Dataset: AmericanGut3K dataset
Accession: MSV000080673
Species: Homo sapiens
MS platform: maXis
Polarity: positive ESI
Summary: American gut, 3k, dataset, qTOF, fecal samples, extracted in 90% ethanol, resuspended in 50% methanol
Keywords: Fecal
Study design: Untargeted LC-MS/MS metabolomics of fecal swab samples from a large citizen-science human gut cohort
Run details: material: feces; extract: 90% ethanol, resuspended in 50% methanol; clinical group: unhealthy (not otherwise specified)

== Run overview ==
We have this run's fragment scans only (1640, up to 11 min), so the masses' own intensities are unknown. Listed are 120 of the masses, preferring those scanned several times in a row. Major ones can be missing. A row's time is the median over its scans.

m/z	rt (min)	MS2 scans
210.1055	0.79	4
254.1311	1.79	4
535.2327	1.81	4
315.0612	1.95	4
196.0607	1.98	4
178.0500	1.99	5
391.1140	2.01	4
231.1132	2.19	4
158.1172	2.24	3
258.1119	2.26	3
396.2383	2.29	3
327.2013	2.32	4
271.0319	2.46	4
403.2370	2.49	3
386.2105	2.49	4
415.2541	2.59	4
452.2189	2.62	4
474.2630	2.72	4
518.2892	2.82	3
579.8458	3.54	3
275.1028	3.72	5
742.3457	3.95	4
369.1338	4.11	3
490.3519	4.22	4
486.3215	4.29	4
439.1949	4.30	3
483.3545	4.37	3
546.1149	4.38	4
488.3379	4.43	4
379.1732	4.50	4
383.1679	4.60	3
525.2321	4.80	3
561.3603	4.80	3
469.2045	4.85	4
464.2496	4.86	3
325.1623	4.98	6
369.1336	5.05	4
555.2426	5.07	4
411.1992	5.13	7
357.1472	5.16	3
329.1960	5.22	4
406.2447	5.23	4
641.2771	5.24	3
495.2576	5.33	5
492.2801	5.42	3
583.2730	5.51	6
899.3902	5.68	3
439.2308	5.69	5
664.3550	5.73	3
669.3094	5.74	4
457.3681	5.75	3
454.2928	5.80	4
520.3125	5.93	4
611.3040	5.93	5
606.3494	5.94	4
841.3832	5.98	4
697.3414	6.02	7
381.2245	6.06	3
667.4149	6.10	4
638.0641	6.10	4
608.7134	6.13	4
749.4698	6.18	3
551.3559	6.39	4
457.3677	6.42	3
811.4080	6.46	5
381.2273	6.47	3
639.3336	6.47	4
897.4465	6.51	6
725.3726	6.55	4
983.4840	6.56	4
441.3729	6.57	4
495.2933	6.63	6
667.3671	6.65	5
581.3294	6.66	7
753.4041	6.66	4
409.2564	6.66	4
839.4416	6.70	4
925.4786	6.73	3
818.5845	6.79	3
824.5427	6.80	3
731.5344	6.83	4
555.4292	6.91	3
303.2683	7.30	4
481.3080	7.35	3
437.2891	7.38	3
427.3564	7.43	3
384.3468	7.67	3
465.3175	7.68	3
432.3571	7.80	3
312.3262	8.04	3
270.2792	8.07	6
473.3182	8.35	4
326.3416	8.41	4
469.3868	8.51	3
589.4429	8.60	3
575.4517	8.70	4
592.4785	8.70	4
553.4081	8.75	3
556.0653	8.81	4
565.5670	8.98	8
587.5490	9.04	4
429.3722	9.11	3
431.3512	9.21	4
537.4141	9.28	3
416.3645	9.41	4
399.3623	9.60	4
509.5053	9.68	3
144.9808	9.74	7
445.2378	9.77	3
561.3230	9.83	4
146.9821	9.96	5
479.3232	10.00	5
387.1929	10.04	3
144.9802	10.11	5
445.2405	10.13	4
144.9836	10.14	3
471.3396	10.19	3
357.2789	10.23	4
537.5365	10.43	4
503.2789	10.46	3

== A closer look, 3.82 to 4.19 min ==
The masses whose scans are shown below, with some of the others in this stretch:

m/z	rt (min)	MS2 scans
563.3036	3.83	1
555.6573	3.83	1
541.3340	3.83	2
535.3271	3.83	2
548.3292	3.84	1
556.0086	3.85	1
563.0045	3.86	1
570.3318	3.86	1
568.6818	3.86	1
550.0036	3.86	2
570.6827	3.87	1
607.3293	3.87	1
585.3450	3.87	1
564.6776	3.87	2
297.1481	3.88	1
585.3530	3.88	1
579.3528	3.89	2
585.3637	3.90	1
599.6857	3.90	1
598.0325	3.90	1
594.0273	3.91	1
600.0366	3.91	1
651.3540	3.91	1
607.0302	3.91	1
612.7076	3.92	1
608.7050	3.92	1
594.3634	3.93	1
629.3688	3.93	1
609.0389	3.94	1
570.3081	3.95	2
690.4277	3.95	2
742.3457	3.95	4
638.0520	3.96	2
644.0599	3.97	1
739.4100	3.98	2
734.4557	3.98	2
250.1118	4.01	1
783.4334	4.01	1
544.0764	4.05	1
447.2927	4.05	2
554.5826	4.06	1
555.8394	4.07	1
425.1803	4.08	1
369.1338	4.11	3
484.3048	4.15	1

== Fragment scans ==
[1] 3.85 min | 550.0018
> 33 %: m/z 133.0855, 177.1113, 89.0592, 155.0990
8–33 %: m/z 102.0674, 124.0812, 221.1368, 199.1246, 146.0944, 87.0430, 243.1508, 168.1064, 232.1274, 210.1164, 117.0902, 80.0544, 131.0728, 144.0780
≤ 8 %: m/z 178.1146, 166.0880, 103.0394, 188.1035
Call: Low-mass fragments fit 103.0394 C4H7O3+, 89.0592 C4H9O2+, 87.0430 C4H7O2+. Often a marker: 89.0592 (polyethylene glycol unit); isomers are possible.

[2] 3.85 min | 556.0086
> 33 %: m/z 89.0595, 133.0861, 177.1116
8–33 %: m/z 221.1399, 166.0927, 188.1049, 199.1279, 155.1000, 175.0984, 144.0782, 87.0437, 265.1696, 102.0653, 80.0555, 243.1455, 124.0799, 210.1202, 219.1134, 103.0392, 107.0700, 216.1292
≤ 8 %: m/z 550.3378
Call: Low-mass fragments fit 107.0700 C4H11O3+, 103.0392 C4H7O3+, 102.0653 C3H8N3O+, 89.0595 C4H9O2+, 87.0437 C4H7O2+. Often a marker: 89.0595 (polyethylene glycol unit); isomers are possible.

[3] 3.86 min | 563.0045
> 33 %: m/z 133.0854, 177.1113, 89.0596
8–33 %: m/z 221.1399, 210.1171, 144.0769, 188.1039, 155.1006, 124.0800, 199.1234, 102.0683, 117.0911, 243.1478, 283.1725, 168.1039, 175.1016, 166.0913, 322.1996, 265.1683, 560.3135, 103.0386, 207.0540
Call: Low-mass fragments fit 117.0911 C6H13O2+, 103.0386 C4H7O3+, 89.0596 C4H9O2+. Often a marker: 89.0596 (polyethylene glycol unit); isomers are possible.

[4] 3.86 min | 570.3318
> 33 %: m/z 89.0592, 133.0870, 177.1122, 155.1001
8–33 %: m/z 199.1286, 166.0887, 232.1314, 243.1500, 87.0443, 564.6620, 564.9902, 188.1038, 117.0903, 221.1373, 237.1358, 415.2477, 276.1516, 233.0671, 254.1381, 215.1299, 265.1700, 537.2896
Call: Low-mass fragments fit 89.0592 C4H9O2+, 87.0443 C4H7O2+. Often a marker: 89.0592 (polyethylene glycol unit); isomers are possible.

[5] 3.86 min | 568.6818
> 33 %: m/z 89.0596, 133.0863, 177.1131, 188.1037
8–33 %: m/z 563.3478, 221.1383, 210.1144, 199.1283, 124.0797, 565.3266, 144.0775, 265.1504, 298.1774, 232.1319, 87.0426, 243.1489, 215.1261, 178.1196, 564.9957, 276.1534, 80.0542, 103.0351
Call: Low-mass fragments fit 89.0596 C4H9O2+. Often a marker: 89.0596 (polyethylene glycol unit); isomers are possible.

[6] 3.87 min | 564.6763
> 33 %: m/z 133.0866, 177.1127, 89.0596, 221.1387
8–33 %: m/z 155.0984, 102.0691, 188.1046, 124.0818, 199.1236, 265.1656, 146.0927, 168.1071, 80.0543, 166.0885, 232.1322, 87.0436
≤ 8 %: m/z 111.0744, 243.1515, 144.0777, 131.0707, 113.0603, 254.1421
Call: Low-mass fragments fit 131.0707 C6H11O3+, 113.0603 C6H9O2+, 89.0596 C4H9O2+, 87.0436 C4H7O2+. Often a marker: 89.0596 (polyethylene glycol unit); isomers are possible.

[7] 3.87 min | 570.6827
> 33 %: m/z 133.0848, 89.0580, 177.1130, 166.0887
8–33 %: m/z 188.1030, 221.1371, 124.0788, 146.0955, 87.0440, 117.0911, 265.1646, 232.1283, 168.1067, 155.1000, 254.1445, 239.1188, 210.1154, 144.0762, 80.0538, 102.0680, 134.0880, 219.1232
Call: Low-mass fragments fit 146.0955 C10H12N+, 144.0762 C5H10N3O2+, 117.0911 C6H13O2+, 87.0440 C4H7O2+.

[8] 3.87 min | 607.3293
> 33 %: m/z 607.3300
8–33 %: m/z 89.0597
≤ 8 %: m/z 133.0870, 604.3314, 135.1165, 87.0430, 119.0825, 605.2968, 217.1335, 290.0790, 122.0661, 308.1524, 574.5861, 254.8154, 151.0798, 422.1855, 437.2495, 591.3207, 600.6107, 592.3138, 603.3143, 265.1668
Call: Tentative composition C29H51O13+. This scan alone may not settle the call.

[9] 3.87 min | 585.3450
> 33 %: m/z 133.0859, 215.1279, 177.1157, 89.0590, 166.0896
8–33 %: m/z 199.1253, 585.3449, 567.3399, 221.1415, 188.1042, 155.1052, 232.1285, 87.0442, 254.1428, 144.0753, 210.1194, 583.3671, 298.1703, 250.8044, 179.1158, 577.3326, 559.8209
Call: Tentative composition C27H53O13+. This scan alone may not settle the call.

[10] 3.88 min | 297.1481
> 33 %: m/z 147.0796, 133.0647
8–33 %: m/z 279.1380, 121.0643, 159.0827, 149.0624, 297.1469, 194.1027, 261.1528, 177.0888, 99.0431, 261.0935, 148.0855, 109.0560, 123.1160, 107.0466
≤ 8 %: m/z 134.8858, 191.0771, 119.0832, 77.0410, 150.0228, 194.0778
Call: Likely formula C19H20O3 ([M+H]+, ion C19H21O3+). This scan alone may not settle the call. Confidence 0.72.
Assigned peaks: 297.1469: C19H21O3+ precursor | 279.1380: C19H19O2+ (H2O lost) | 147.0796: C10H11O+ | 133.0647: C9H9O+ | 123.1160: C9H15+ | 121.0643: C8H9O+ | 99.0431: C5H7O2+

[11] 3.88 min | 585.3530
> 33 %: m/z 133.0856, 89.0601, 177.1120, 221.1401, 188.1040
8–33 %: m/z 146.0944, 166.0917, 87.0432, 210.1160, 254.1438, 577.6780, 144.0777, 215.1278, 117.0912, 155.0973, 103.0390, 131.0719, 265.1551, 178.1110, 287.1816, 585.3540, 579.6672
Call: Low-mass fragments fit 117.0912 C6H13O2+, 103.0390 C4H7O3+, 89.0601 C4H9O2+, 87.0432 C4H7O2+. Often a marker: 89.0601 (polyethylene glycol unit); isomers are possible.

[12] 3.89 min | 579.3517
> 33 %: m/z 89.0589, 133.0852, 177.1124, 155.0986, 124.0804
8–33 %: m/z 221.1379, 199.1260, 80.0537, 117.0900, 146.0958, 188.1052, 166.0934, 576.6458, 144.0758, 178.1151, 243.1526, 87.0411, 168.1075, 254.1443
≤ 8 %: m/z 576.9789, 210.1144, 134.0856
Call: Tentative composition C32H51O9+. This scan alone may not settle the call. Confidence 0.86.
Assigned peaks: 117.0900: C6H13O2+

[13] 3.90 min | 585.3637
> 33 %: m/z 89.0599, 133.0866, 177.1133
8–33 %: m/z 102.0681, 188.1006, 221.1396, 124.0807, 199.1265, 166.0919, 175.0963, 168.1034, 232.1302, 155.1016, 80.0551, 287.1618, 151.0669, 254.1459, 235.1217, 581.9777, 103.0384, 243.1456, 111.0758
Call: Low-mass fragments fit 103.0384 C4H7O3+, 89.0599 C4H9O2+. Often a marker: 89.0599 (polyethylene glycol unit); isomers are possible.

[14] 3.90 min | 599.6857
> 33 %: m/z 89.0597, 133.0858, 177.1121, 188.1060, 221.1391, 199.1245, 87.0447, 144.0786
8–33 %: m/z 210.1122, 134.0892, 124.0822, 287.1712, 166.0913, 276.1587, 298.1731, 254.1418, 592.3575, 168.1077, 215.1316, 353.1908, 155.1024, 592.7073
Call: Low-mass fragments fit 89.0597 C4H9O2+, 87.0447 C4H7O2+. Often a marker: 89.0597 (polyethylene glycol unit); isomers are possible.

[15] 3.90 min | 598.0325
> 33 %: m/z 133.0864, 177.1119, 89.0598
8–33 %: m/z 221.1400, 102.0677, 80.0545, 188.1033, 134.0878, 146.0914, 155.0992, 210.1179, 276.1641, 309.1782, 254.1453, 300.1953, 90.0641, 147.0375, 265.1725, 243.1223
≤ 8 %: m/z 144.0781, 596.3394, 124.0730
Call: Low-mass fragments fit 146.0914 C5H12N3O2+, 89.0598 C4H9O2+. Often a marker: 89.0598 (polyethylene glycol unit); isomers are possible.

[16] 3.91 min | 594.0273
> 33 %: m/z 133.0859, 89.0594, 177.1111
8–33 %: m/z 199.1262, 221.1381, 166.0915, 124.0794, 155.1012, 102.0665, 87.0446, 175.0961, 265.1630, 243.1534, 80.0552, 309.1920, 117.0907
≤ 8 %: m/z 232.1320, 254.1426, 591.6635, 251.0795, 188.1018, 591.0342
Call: Low-mass fragments fit 89.0594 C4H9O2+, 87.0446 C4H7O2+. Often a marker: 89.0594 (polyethylene glycol unit); isomers are possible.

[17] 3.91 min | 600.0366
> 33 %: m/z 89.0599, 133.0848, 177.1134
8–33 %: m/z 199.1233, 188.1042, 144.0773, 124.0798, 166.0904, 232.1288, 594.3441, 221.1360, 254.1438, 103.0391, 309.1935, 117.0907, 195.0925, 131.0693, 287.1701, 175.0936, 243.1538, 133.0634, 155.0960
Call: Low-mass fragments fit 103.0391 C4H7O3+, 89.0599 C4H9O2+. Often a marker: 89.0599 (polyethylene glycol unit); isomers are possible.

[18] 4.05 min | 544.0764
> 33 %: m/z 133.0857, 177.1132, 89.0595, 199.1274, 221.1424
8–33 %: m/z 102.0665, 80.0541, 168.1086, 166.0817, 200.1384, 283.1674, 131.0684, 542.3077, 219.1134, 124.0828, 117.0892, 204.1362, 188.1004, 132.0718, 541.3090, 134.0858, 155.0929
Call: Low-mass fragments fit 89.0595 C4H9O2+. Often a marker: 89.0595 (polyethylene glycol unit); isomers are possible.

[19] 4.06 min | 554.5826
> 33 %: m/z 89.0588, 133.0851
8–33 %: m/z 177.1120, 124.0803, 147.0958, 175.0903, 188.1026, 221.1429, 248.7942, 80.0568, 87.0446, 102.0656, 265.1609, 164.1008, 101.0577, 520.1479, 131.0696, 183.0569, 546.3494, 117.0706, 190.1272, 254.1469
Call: Low-mass fragments fit 117.0706 C9H9+, 102.0656 C3H8N3O+, 89.0588 C4H9O2+, 87.0446 C4H7O2+. Often a marker: 89.0588 (polyethylene glycol unit); isomers are possible.

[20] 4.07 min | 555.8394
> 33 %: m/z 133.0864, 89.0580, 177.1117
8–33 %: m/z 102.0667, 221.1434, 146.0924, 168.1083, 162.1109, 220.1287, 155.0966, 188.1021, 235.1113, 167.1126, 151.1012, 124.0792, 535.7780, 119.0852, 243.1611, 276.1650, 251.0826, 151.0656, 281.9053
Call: Low-mass fragments fit 119.0852 C9H11+.

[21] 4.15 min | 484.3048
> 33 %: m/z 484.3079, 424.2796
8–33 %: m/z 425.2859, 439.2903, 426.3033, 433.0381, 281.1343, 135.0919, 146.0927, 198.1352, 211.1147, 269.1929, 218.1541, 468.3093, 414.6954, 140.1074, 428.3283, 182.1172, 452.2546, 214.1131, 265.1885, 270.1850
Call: Tentative composition C29H42NO5+. This scan alone may not settle the call. Some main peaks are unassigned, so the spectrum may be mixed.

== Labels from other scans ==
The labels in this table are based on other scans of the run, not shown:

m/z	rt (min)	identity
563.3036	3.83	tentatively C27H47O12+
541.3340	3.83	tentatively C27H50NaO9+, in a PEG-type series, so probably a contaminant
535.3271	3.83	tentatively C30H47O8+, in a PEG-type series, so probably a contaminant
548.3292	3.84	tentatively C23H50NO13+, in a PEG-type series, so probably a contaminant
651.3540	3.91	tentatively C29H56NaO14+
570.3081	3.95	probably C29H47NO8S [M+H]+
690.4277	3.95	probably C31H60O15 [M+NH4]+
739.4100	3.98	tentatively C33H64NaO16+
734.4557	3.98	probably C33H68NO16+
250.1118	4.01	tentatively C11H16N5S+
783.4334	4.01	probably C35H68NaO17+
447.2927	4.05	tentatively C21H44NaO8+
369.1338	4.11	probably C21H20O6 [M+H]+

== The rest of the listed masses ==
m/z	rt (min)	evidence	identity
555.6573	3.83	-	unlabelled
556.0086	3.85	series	likely a PEG-type polymer or detergent, one of a series with steps of C2H4O
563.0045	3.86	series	likely a PEG-type polymer or detergent, one of a series with steps of C2H4O
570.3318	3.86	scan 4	unlabelled
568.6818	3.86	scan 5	unlabelled
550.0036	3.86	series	likely a PEG-type polymer or detergent, one of a series with steps of C2H4O
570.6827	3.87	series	likely a PEG-type polymer or detergent, one of a series with steps of C2H4O
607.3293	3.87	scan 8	tentatively C29H51O13+
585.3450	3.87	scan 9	tentatively C27H53O13+
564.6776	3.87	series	likely a PEG-type polymer or detergent, one of a series with steps of C2H4O
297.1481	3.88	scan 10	probably C19H20O3 [M+H]+
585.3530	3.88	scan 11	unlabelled
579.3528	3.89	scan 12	tentatively C32H51O9+, in a PEG-type series, so probably a contaminant
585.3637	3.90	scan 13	unlabelled
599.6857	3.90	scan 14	unlabelled
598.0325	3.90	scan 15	unlabelled
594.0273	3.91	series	likely a PEG-type polymer or detergent, one of a series with steps of C2H4O
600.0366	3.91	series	likely a PEG-type polymer or detergent, one of a series with steps of C2H4O
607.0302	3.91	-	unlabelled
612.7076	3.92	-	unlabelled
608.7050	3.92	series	likely a PEG-type polymer or detergent, one of a series with steps of C2H4O
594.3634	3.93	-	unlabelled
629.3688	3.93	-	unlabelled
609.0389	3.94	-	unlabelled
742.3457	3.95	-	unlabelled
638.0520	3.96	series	likely a PEG-type polymer or detergent, one of a series with steps of C2H4O
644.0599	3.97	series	likely a PEG-type polymer or detergent, one of a series with steps of C2H4O
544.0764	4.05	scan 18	unlabelled
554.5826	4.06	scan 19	unlabelled
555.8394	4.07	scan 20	unlabelled
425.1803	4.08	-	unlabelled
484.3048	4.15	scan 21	tentatively C29H42NO5+ (the spectrum may be mixed)